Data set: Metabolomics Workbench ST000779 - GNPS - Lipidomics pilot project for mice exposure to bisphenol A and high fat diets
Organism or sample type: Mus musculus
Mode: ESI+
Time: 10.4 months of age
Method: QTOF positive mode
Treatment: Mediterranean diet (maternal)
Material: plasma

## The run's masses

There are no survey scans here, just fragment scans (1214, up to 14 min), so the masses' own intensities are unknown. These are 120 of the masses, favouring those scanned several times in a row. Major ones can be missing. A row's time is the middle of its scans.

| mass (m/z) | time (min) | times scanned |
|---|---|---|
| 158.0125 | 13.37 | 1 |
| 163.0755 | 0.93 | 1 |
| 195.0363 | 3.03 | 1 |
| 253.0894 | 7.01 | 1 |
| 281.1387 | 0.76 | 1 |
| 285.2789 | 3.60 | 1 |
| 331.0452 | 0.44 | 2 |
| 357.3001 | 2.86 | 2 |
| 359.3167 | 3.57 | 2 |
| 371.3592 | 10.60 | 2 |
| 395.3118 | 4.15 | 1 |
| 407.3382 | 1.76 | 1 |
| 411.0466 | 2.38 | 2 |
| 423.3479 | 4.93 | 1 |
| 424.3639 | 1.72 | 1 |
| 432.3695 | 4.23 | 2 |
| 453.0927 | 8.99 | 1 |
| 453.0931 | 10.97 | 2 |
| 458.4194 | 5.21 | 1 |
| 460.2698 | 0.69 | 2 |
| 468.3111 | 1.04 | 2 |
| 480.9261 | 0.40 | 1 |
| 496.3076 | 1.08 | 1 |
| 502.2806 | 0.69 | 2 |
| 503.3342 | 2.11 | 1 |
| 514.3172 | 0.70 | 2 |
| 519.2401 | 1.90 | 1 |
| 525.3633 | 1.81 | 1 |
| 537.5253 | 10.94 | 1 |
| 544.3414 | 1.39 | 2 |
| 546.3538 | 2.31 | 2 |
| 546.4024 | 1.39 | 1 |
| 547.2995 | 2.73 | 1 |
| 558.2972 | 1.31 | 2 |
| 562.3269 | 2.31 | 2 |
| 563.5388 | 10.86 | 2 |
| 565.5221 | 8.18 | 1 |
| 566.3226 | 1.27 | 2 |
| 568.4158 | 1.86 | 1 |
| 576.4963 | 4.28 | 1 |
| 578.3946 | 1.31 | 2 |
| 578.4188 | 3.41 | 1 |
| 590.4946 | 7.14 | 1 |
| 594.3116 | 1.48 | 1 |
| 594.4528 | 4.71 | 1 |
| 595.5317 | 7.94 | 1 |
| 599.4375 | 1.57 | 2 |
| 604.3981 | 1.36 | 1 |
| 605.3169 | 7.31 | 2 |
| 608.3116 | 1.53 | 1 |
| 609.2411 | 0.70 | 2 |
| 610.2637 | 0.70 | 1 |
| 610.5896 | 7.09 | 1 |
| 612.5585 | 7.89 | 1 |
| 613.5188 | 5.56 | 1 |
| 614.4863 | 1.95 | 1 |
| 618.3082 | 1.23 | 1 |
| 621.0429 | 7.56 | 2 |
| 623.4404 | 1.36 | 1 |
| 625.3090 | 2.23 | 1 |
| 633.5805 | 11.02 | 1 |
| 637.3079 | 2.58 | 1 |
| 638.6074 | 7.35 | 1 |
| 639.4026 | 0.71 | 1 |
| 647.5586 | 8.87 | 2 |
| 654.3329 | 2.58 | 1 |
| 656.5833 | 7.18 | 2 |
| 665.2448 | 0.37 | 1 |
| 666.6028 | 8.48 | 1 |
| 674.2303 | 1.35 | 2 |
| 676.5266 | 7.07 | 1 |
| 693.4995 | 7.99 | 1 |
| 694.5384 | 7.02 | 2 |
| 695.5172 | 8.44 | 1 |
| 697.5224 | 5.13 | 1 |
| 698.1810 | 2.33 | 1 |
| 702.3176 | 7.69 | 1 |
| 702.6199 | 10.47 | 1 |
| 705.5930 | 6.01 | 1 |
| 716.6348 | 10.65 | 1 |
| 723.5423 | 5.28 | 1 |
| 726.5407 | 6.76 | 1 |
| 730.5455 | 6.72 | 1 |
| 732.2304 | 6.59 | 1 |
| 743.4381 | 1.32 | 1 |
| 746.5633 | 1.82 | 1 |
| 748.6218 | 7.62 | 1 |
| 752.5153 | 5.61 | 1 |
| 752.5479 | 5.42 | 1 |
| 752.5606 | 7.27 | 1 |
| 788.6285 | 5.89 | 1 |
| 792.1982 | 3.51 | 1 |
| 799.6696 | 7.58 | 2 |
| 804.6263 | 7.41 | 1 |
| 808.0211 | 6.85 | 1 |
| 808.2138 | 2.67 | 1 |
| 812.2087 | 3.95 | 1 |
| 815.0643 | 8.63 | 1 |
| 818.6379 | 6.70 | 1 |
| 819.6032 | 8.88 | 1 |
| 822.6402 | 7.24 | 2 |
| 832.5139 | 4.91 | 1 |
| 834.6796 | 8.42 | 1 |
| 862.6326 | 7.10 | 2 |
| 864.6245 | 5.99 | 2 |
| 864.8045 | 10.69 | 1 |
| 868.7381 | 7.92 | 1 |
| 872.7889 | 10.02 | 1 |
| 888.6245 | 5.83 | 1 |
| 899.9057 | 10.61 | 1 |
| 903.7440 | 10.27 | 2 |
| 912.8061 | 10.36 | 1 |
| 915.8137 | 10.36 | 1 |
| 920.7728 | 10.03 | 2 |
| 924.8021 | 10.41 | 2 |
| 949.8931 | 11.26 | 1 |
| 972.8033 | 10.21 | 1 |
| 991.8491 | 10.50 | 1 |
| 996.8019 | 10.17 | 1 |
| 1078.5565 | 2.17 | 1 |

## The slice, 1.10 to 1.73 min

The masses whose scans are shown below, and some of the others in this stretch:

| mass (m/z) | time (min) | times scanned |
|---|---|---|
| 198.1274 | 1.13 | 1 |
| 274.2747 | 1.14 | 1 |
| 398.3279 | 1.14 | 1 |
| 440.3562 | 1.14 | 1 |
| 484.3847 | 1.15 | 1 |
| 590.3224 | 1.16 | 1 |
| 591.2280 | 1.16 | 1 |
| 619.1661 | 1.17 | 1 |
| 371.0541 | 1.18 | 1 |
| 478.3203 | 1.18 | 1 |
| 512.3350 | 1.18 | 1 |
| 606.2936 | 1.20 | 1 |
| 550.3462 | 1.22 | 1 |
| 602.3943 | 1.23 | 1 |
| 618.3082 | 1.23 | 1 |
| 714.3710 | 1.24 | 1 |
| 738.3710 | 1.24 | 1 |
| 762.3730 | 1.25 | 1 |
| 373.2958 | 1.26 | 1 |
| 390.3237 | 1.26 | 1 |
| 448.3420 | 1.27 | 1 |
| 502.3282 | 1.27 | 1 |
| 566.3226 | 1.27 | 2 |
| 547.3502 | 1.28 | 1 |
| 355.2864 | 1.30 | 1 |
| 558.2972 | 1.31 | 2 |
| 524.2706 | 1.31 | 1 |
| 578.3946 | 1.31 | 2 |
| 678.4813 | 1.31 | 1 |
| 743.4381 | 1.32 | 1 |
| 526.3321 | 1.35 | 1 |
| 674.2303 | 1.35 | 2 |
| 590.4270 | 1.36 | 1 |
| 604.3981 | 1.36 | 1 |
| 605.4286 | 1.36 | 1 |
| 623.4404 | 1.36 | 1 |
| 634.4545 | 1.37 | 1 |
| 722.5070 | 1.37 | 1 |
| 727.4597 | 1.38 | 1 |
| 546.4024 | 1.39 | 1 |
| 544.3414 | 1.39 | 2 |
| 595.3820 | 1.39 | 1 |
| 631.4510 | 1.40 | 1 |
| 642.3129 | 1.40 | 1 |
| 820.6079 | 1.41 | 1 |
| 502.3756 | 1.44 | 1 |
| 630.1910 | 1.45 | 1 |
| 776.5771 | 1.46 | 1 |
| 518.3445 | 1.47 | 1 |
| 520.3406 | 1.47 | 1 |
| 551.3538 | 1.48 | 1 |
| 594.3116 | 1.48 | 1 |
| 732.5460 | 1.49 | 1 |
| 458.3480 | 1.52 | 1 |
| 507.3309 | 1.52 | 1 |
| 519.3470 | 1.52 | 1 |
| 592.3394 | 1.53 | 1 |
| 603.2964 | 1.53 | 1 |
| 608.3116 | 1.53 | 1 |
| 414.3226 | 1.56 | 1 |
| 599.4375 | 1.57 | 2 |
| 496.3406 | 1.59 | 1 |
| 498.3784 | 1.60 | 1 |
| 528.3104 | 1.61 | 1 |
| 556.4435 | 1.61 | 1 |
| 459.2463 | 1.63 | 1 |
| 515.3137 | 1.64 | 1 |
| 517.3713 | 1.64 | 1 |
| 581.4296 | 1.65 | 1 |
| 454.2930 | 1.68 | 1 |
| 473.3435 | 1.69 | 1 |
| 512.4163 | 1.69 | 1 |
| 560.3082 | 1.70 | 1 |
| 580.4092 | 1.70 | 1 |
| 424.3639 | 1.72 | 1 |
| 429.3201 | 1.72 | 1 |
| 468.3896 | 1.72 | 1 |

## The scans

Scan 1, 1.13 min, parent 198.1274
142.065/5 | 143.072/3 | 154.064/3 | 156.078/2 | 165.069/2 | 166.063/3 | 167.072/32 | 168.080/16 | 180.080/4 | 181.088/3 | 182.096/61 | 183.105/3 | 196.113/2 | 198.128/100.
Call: C14H16N+; most likely C14H15N as [M+H]+. No structure assigned. (p = 0.83).
Assigned peaks: 198.128: precursor; 182.096: C13H12N+ (CH4 lost); 168.080: C12H10N+ (C2H6 lost); 142.065: C10H8N+ (C4H8 lost)

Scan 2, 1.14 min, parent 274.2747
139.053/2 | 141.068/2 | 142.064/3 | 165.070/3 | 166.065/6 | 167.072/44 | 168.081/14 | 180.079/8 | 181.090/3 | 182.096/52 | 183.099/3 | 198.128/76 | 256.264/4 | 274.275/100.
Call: Best ion formula, uncertain: C16H36NO2+. The call may need more than this one scan. Much of the strong signal is not assigned to this ion.

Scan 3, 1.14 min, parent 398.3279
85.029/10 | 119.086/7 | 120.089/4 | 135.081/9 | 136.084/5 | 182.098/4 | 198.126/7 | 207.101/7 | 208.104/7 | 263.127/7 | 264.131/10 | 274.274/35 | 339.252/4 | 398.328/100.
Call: Composition C23H44NO4+; not identified further. (p = 0.91).
Assigned peaks: 398.328: precursor; 339.252: C20H35O4+ (C3H9N lost); 274.274: C16H36NO2+ (C7H8O2 lost); 207.101: C12H15O3+; 135.081: C9H11O+; 119.086: C9H11+; 85.029: C4H5O2+

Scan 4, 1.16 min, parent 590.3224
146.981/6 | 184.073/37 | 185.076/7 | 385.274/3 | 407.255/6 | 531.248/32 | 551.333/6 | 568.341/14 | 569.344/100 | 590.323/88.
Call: Best ion formula, uncertain: C30H50NNaO7P+.

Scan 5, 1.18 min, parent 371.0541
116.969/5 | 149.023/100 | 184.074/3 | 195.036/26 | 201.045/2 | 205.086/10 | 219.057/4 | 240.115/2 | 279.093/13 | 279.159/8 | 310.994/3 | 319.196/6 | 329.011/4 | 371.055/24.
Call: Likely metal adduct ion. This scan alone may not settle the call. (p = 0.75)

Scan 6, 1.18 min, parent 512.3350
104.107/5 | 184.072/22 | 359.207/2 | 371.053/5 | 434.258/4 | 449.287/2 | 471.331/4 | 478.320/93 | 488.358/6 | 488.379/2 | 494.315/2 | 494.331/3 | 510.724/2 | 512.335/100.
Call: Composition C24H51NO8P+; not identified further. This scan alone may not settle the call.

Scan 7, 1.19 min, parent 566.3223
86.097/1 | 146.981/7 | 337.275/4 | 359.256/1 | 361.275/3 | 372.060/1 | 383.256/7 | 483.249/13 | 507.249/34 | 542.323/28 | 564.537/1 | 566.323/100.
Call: C28H50NNaO7P+; most likely C28H50NO7P as [M+Na]+. No structure assigned. (p = 0.97).
Assigned peaks: 566.323: precursor; 507.249: C25H41NaO7P+ (C3H9N lost); 361.275: C23H37O3+; 337.275: C21H37O3+; 146.981: C2H5NaO4P+

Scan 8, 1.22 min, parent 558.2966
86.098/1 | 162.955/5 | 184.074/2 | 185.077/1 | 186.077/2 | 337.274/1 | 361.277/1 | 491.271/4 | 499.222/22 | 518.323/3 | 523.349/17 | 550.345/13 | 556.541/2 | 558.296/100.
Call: Best ion formula, uncertain: C26H50KNO7P+. This ion alone may not settle the call.

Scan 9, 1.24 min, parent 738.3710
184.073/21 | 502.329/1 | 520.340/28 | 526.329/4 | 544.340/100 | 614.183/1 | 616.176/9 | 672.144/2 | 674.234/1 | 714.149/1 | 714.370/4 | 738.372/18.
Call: Candidate ion formulas, none certain: C37H56NO14+, score 0.28. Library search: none.

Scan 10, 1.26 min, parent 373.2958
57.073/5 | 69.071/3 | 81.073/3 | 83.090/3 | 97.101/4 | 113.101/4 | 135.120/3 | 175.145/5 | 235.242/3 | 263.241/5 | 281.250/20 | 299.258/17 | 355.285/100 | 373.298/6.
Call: Composition C21H41O5+; not identified further. This scan alone may not settle the call. (p = 0.93).
Assigned peaks: 373.298: precursor; 355.285: C21H39O4+ (H2O lost); 299.258: C18H35O3+ (C3H6O2 lost)

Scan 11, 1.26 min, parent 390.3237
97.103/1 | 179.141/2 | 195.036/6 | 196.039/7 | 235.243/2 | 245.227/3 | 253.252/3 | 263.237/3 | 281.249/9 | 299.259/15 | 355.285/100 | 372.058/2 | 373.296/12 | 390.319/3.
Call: C21H44NO5+; most likely C21H40O5 as [M+NH4]+. No structure assigned. (p = 0.98).
Assigned peaks: 390.319: precursor; 373.296: C21H41O5+ (NH3 lost); 355.285: C21H39O4+ (H2O + NH3 lost); 299.259: C18H35O3+ (C3H9NO2 lost); 281.249: C18H33O2+

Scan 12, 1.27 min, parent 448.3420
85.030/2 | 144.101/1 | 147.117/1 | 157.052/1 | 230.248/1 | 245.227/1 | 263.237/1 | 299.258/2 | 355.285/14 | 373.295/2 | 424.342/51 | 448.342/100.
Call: Candidate ion formulas, none certain: C27H46NO4+, score 0.86. The first would be C27H45NO4 as [M+H]+. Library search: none.

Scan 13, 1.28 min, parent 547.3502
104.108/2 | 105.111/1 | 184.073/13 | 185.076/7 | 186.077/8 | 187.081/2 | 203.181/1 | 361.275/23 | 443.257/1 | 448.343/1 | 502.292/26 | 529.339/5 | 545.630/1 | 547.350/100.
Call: Losses from the precursor: H2O to 529.339, C2H7N to 502.292. Candidate ion formulas, none certain: C27H52N2O7P+, score 0.46; C29H47N4O6+, score 0.45. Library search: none.

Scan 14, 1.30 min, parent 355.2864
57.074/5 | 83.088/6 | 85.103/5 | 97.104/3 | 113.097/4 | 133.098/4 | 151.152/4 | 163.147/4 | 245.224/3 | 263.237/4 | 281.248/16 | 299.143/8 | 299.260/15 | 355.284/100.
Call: Best ion formula, uncertain: C21H39O4+. This ion alone may not settle the call.

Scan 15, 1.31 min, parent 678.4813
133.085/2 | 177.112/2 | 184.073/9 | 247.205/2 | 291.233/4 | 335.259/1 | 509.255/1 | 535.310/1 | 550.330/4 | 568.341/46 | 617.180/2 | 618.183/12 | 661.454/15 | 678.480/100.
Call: Best ion formula, uncertain: C35H68NO11+. This scan alone may not settle the call.

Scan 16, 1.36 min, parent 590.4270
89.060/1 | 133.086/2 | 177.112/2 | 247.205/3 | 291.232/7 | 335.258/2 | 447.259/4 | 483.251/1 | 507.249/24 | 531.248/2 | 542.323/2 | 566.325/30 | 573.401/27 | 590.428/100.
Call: Composition C31H60NO9+; not identified further. This scan alone may not settle the call.

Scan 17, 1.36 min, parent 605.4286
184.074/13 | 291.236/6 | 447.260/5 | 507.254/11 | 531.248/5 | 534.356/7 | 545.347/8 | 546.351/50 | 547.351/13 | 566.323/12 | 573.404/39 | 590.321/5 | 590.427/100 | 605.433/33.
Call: Best ion formula, uncertain: C31H62N2O7P+. This scan alone may not settle the call.

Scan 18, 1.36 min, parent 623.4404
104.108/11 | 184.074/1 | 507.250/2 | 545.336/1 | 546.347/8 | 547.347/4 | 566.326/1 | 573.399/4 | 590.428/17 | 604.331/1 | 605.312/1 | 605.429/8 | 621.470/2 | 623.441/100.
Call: Losses from the precursor: H2O to 605.429. Small ions: 104.108 C5H14NO+. Possible markers: 104.108 (choline). Formula: undetermined. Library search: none.

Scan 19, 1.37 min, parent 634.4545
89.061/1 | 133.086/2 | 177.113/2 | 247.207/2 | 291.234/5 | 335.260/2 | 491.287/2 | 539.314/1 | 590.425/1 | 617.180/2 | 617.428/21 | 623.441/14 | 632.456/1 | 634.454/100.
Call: Tentatively Nonoxynol-9, CCCCCCCCCc1ccc(OCCOCCOCCOCCOCCOCCOCCOCCOCCO)cc1 (C33H60O10, [M+NH4]+). (p = 0.61). Class: Phenol ethers.
Possible structures for C33H60O10 [M+NH4]+ (probability): Nonoxynol-9, CCCCCCCCCc1ccc(OCCOCCOCCOCCOCCOCCOCCOCCOCCO)cc1, p=61%; CCC(C)CCC(CC)c1ccc(OCCOCCOCCOCCOCCOCCOCCOCCOCCO)cc1, p=7%; CCC(C)CC(C)(CC)c1ccc(OCCOCCOCCOCCOCCOCCOCCOCCOCCO)cc1, p=6%; CCCCCCC(C)(C)c1ccc(OCCOCCOCCOCCOCCOCCOCCOCCOCCO)cc1, p=4%; other, p=22%
Assigned peaks: 634.454: precursor; 617.428: C33H61O10+ (NH3 lost); 590.425: C31H60NO9+ (C2H4O lost); 491.287: C24H43O10+ (C9H21N lost); 335.260: C21H35O3+; 291.234: C19H31O2+; 247.207: C17H27O+; 177.113: C8H17O4+; 133.086: C6H13O3+

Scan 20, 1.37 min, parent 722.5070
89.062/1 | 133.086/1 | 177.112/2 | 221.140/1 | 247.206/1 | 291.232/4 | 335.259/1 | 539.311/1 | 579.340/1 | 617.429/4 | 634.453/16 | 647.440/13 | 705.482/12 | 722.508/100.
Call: Best ion formula, uncertain: C37H72NO12+. This scan alone may not settle the call. (p = 0.89).
Assigned peaks: 722.508: precursor; 705.482: C37H69O12+ (NH3 lost); 647.440: C34H63O11+ (C3H9NO lost); 634.453: C33H64NO10+ (C4H8O2 lost); 617.429: C33H61O10+ (C4H11NO2 lost); 335.259: C21H35O3+; 291.232: C19H31O2+; 247.206: C17H27O+; 221.140: C10H21O5+; 177.112: C8H17O4+; 133.086: C6H13O3+

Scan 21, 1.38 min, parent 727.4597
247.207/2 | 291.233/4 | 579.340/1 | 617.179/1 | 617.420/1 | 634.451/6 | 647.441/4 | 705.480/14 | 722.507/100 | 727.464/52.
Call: Best ion formula, uncertain: C37H68NaO12+. This ion alone may not settle the call. Much of the strong signal is not assigned to this ion.

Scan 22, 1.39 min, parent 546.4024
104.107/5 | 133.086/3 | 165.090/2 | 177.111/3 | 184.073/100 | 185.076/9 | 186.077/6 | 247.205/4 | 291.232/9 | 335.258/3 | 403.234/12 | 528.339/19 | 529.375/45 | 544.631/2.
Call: Losses from the precursor: NH3 to 529.375. Small ions: 104.107 C5H14NO+. Formula: undetermined. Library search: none.

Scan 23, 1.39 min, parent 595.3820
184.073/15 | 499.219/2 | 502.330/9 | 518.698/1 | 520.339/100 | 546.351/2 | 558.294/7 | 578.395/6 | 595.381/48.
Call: Tentatively CCCCCCCCCc1ccc(OCCOCCOCCOCCOCCOCCOCCOCCO)cc1 or a related isomer (C31H56O9, [M+Na]+). This ion alone may not settle the call. (p = 0.51)

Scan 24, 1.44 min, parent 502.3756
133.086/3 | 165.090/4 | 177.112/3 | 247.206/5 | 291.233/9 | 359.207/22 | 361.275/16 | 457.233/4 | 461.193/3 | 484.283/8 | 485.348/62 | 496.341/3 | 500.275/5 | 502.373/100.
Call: C27H52NO7+; most likely C27H48O7 as [M+NH4]+. No structure assigned. (p = 0.88).
Possible structures for C27H48O7 [M+NH4]+ (probability): CCCCCCC(C)(C)c1ccc(OCCOCCOCCOCCOCCOCCO)cc1, p=13%; CCCCCCCCCc1ccc(OCCOCCOCCOCCOCCOCCO)cc1, p=12%; other, p=75%
Assigned peaks: 502.373: precursor; 485.348: C27H49O7+ (NH3 lost); 359.207: C18H31O7+ (C9H21N lost); 247.206: C17H27O+; 165.090: C10H13O2+

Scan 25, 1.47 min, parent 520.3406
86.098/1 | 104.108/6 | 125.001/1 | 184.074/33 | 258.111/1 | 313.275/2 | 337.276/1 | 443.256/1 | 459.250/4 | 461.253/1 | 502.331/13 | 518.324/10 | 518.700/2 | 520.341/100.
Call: Level 3: LPC 18:2 | C26H50NO7P | [M+H]+. Double-bond position and branching are not determined.
Assigned peaks: 520.341: precursor; 502.331: C26H49NO6P+ (H2O lost); 337.276: C21H37O3+ (C5H14NO4P lost); 313.275: C19H37O3+; 184.074: C5H15NO4P+

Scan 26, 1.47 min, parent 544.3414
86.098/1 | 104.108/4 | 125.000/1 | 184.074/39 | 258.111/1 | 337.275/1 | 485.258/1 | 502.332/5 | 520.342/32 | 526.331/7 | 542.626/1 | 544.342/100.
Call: Fragments are those of a lysophosphatidylcholine. Mass fits LPC 20:4, C28H50NO7P, as [M+H]+.
Assigned peaks: 544.342: precursor; 526.331: C28H49NO6P+ (H2O lost); 502.332: C26H49NO6P+ (C2H2O lost); 184.074: C5H15NO4P+

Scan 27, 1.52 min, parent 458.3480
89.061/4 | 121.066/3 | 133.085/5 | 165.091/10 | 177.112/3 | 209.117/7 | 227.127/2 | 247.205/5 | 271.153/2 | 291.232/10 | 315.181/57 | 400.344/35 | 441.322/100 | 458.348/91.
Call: Composition C25H48NO6+; not identified further. (p = 0.99).
Assigned peaks: 458.348: precursor; 441.322: C25H45O6+ (NH3 lost); 400.344: C23H46NO4+ (C2H2O2 lost); 315.181: C16H27O6+ (C9H21N lost); 247.205: C17H27O+; 209.117: C12H17O3+; 165.091: C10H13O2+

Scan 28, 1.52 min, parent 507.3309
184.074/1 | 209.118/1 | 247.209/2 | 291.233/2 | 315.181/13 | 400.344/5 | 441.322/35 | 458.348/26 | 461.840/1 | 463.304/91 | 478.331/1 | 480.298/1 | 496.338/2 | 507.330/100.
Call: Comes out with scan 24, and together they fit one molecule, C27H48O7, as [M+NH4]+ there and [M+Na]+ here. So this ion is probably C27H48NaO7+.
Assigned peaks: 507.330: precursor; 315.181: C16H27O6+ (C11H21NaO lost)

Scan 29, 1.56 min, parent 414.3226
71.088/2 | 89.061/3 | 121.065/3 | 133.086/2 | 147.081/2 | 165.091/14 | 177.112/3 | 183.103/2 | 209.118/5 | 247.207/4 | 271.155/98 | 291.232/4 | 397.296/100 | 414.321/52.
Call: C23H44NO5+; most likely C23H40O5 as [M+NH4]+. No structure assigned. (p = 0.92).
Assigned peaks: 414.321: precursor; 397.296: C23H41O5+ (NH3 lost); 271.155: C14H23O5+ (C9H21N lost); 209.118: C12H17O3+; 165.091: C10H13O2+

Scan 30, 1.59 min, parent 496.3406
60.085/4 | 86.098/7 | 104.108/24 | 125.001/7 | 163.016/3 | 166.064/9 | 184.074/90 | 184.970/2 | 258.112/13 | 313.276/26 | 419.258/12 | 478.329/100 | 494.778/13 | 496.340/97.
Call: lysophosphatidylcholine; LPC 16:0; C24H50NO7P; [M+H]+.
Assigned peaks: 496.340: precursor; 478.329: C24H49NO6P+ (H2O lost); 419.258: C21H40O6P+; 313.276: C19H37O3+ (C5H14NO4P lost); 184.074: C5H15NO4P+; 166.064: C5H13NO3P+; 125.001: C2H6O4P+; 104.108: C5H14NO+

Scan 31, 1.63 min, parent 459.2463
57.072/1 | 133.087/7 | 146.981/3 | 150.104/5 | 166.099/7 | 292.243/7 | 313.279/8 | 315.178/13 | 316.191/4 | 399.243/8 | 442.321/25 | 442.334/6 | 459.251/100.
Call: Best ion formula, uncertain: C21H41NaO7P+. This ion alone may not settle the call.

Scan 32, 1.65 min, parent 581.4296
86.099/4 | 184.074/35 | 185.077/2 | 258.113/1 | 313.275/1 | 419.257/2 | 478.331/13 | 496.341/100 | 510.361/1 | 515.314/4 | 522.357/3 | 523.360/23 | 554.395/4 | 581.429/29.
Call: Candidate ion formulas, none certain: C29H62N2O7P+, score 0.23. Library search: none.

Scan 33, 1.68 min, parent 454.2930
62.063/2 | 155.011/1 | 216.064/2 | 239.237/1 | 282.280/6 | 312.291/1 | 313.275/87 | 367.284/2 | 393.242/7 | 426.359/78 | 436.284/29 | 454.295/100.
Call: Lipid: LPE 16:0 (C21H44NO7P, [M+H]+).
Assigned peaks: 454.295: precursor; 436.284: C21H43NO6P+ (H2O lost); 393.242: C19H38O6P+ (C2H7NO lost); 313.275: C19H37O3+ (C2H8NO4P lost); 282.280: C18H36NO+ (C3H9O6P lost)

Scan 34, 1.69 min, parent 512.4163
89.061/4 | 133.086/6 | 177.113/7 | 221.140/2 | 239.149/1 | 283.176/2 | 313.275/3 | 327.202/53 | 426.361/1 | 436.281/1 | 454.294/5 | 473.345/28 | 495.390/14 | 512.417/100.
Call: C26H58NO8+; most likely C26H54O8 as [M+NH4]+. No structure assigned. (p = 0.94).
Possible structures for C26H54O8 [M+NH4]+ (probability): Dodecylheptaglycol, CCCCCCCCCCCCOCCOCCOCCOCCOCCOCCOCCO, p=18%; CCCCCCCCCCC(C)OCCOCCOCCOCCOCCOCCOCCO (in silico), p=7%; CCCCCCCC(CCCC)OCCOCCOCCOCCOCCOCCOCCO, p=6%; other, p=69%
Assigned peaks: 512.417: precursor; 495.390: C26H55O8+ (NH3 lost); 327.202: C14H31O8+ (C12H27N lost); 177.113: C8H17O4+; 133.086: C6H13O3+

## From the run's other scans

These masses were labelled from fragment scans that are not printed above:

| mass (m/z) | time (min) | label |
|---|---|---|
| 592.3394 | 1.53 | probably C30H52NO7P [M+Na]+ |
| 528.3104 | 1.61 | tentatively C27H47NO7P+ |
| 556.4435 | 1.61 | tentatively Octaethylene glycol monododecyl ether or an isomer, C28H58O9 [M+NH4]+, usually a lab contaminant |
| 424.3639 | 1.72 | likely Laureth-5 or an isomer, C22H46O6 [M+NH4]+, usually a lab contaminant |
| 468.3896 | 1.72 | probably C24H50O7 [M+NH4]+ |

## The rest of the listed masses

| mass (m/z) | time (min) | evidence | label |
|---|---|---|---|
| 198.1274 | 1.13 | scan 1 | probably C14H15N [M+H]+ |
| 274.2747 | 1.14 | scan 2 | tentatively C16H36NO2+ (the spectrum may be mixed) |
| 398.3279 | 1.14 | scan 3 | C23H44NO4+ |
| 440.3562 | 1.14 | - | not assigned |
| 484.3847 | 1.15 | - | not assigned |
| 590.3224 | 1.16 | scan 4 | tentatively C30H50NNaO7P+ |
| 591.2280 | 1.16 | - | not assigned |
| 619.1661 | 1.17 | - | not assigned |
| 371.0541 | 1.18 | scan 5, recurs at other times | probably a metal adduct ion (perhaps background, or a peak's tail) |
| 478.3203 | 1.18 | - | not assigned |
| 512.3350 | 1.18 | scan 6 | probably C24H51NO8P+ |
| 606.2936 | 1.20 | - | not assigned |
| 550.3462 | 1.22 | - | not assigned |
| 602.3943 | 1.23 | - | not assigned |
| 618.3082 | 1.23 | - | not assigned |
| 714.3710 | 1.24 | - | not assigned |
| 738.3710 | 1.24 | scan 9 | not assigned |
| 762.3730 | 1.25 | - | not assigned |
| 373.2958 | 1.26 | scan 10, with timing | probably [M+H]+ of the molecule that gives 390.3237 (C21H40O5) |
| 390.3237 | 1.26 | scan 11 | probably C21H40O5 [M+NH4]+ |
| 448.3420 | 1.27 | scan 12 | not assigned |
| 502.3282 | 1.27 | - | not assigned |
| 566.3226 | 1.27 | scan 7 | probably C28H50NO7P [M+Na]+ |
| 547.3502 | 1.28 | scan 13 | not assigned |
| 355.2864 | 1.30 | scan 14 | tentatively C21H39O4+ |
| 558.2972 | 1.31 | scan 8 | tentatively C26H50KNO7P+ |
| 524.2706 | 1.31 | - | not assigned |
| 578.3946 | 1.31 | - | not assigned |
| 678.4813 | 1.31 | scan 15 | tentatively C35H68NO11+, in a PEG-type series, so probably a contaminant |
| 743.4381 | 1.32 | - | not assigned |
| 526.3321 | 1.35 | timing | probably [M+H-H2O]+ of the molecule that gives 544.3414 (LPC 20:4) |
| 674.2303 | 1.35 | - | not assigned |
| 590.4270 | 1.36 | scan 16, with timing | probably [M+NH4]+ of the molecule that gives 595.3820 (tentatively CCCCCCCCCc1ccc(OCCOCCOCCOCCOCCOCCOCCOCCO)cc1 or an isomer), usually a lab contaminant |
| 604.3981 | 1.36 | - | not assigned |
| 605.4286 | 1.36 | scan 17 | tentatively C31H62N2O7P+ |
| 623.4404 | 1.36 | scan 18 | not assigned |
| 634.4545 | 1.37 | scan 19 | tentatively Nonoxynol-9, C33H60O10 [M+NH4]+, usually a lab contaminant |
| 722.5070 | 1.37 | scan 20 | tentatively C37H72NO12+, in a PEG-type series, so probably a contaminant |
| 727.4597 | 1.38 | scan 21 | tentatively C37H68NaO12+ (the spectrum may be mixed) |
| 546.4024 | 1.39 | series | likely an ethoxylated polymer, one of a series with steps of C2H4O |
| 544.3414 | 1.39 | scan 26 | LPC 20:4, C28H50NO7P [M+H]+ |
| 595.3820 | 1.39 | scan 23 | tentatively CCCCCCCCCc1ccc(OCCOCCOCCOCCOCCOCCOCCOCCO)cc1 or an isomer, C31H56O9 [M+Na]+, usually a lab contaminant |
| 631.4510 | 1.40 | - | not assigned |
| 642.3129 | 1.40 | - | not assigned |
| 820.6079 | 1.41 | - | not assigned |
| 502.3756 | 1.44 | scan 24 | probably C27H48O7 [M+NH4]+, in a PEG-type series, so probably a contaminant |
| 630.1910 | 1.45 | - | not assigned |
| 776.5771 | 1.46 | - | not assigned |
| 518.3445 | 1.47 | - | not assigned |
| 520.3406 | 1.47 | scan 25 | LPC 18:2, C26H50NO7P [M+H]+ |
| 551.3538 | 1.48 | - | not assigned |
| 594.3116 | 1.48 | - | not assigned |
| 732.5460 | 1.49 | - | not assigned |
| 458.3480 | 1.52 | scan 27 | C25H48NO6+, in a PEG-type series, so probably a contaminant |
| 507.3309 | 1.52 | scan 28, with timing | probably [M+Na]+ of the molecule that gives 502.3756 (C27H48O7), in a PEG-type series, so probably a contaminant |
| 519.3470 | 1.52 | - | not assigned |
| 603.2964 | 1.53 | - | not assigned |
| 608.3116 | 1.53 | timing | probably [M+K]+ of the molecule that gives 592.3394 (C30H52NO7P) |
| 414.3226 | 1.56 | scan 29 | probably C23H40O5 [M+NH4]+, in a PEG-type series, so probably a contaminant |
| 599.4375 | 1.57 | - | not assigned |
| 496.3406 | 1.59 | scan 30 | LPC 16:0, C24H50NO7P [M+H]+ |
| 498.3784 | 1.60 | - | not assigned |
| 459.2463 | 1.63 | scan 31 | tentatively C21H41NaO7P+ |
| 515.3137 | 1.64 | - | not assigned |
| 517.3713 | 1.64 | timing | probably [M+Na]+ of the molecule that gives 512.4163 (C26H54O8) |
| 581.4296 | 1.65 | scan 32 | not assigned |
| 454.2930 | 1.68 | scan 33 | LPE 16:0, C21H44NO7P [M+H]+ |
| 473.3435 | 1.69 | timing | probably [M+Na]+ of the molecule that gives 468.3896 (C24H50O7) |
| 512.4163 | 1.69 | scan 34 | probably C26H54O8 [M+NH4]+ |
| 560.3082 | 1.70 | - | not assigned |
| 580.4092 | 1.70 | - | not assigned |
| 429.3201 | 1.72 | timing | probably [M+Na]+ of the molecule that gives 424.3639 (likely Laureth-5 or an isomer), usually a lab contaminant |

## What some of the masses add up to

- At 1.26 min, 2 masses probably come from one molecule, C21H40O5: 390.3237 [M+NH4]+ and 373.2958 [M+H]+.
- At 1.39 min, 2 masses probably come from one molecule, LPC 20:4 (C28H50NO7P): 544.3414 [M+H]+ and 526.3321 [M+H-H2O]+.
- At 1.39 min, 2 masses probably come from one molecule, tentatively CCCCCCCCCc1ccc(OCCOCCOCCOCCOCCOCCOCCOCCO)cc1 or an isomer (C31H56O9), usually a lab contaminant: 595.3820 [M+Na]+ and 590.4270 [M+NH4]+.
- At 1.44 min, 2 masses probably come from one molecule, C27H48O7, in a PEG-type series, so probably a contaminant: 502.3756 [M+NH4]+ and 507.3309 [M+Na]+.
- At 1.53 min, 2 masses probably come from one molecule, C30H52NO7P: 592.3394 [M+Na]+ and 608.3116 [M+K]+.
- At 1.69 min, 2 masses probably come from one molecule, C26H54O8: 512.4163 [M+NH4]+ and 517.3713 [M+Na]+.
- At 1.72 min, 2 masses probably come from one molecule, likely Laureth-5 or an isomer (C22H46O6), usually a lab contaminant: 424.3639 [M+NH4]+ and 429.3201 [M+Na]+.
- At 1.72 min, 2 masses probably come from one molecule, C24H50O7: 468.3896 [M+NH4]+ and 473.3435 [M+Na]+.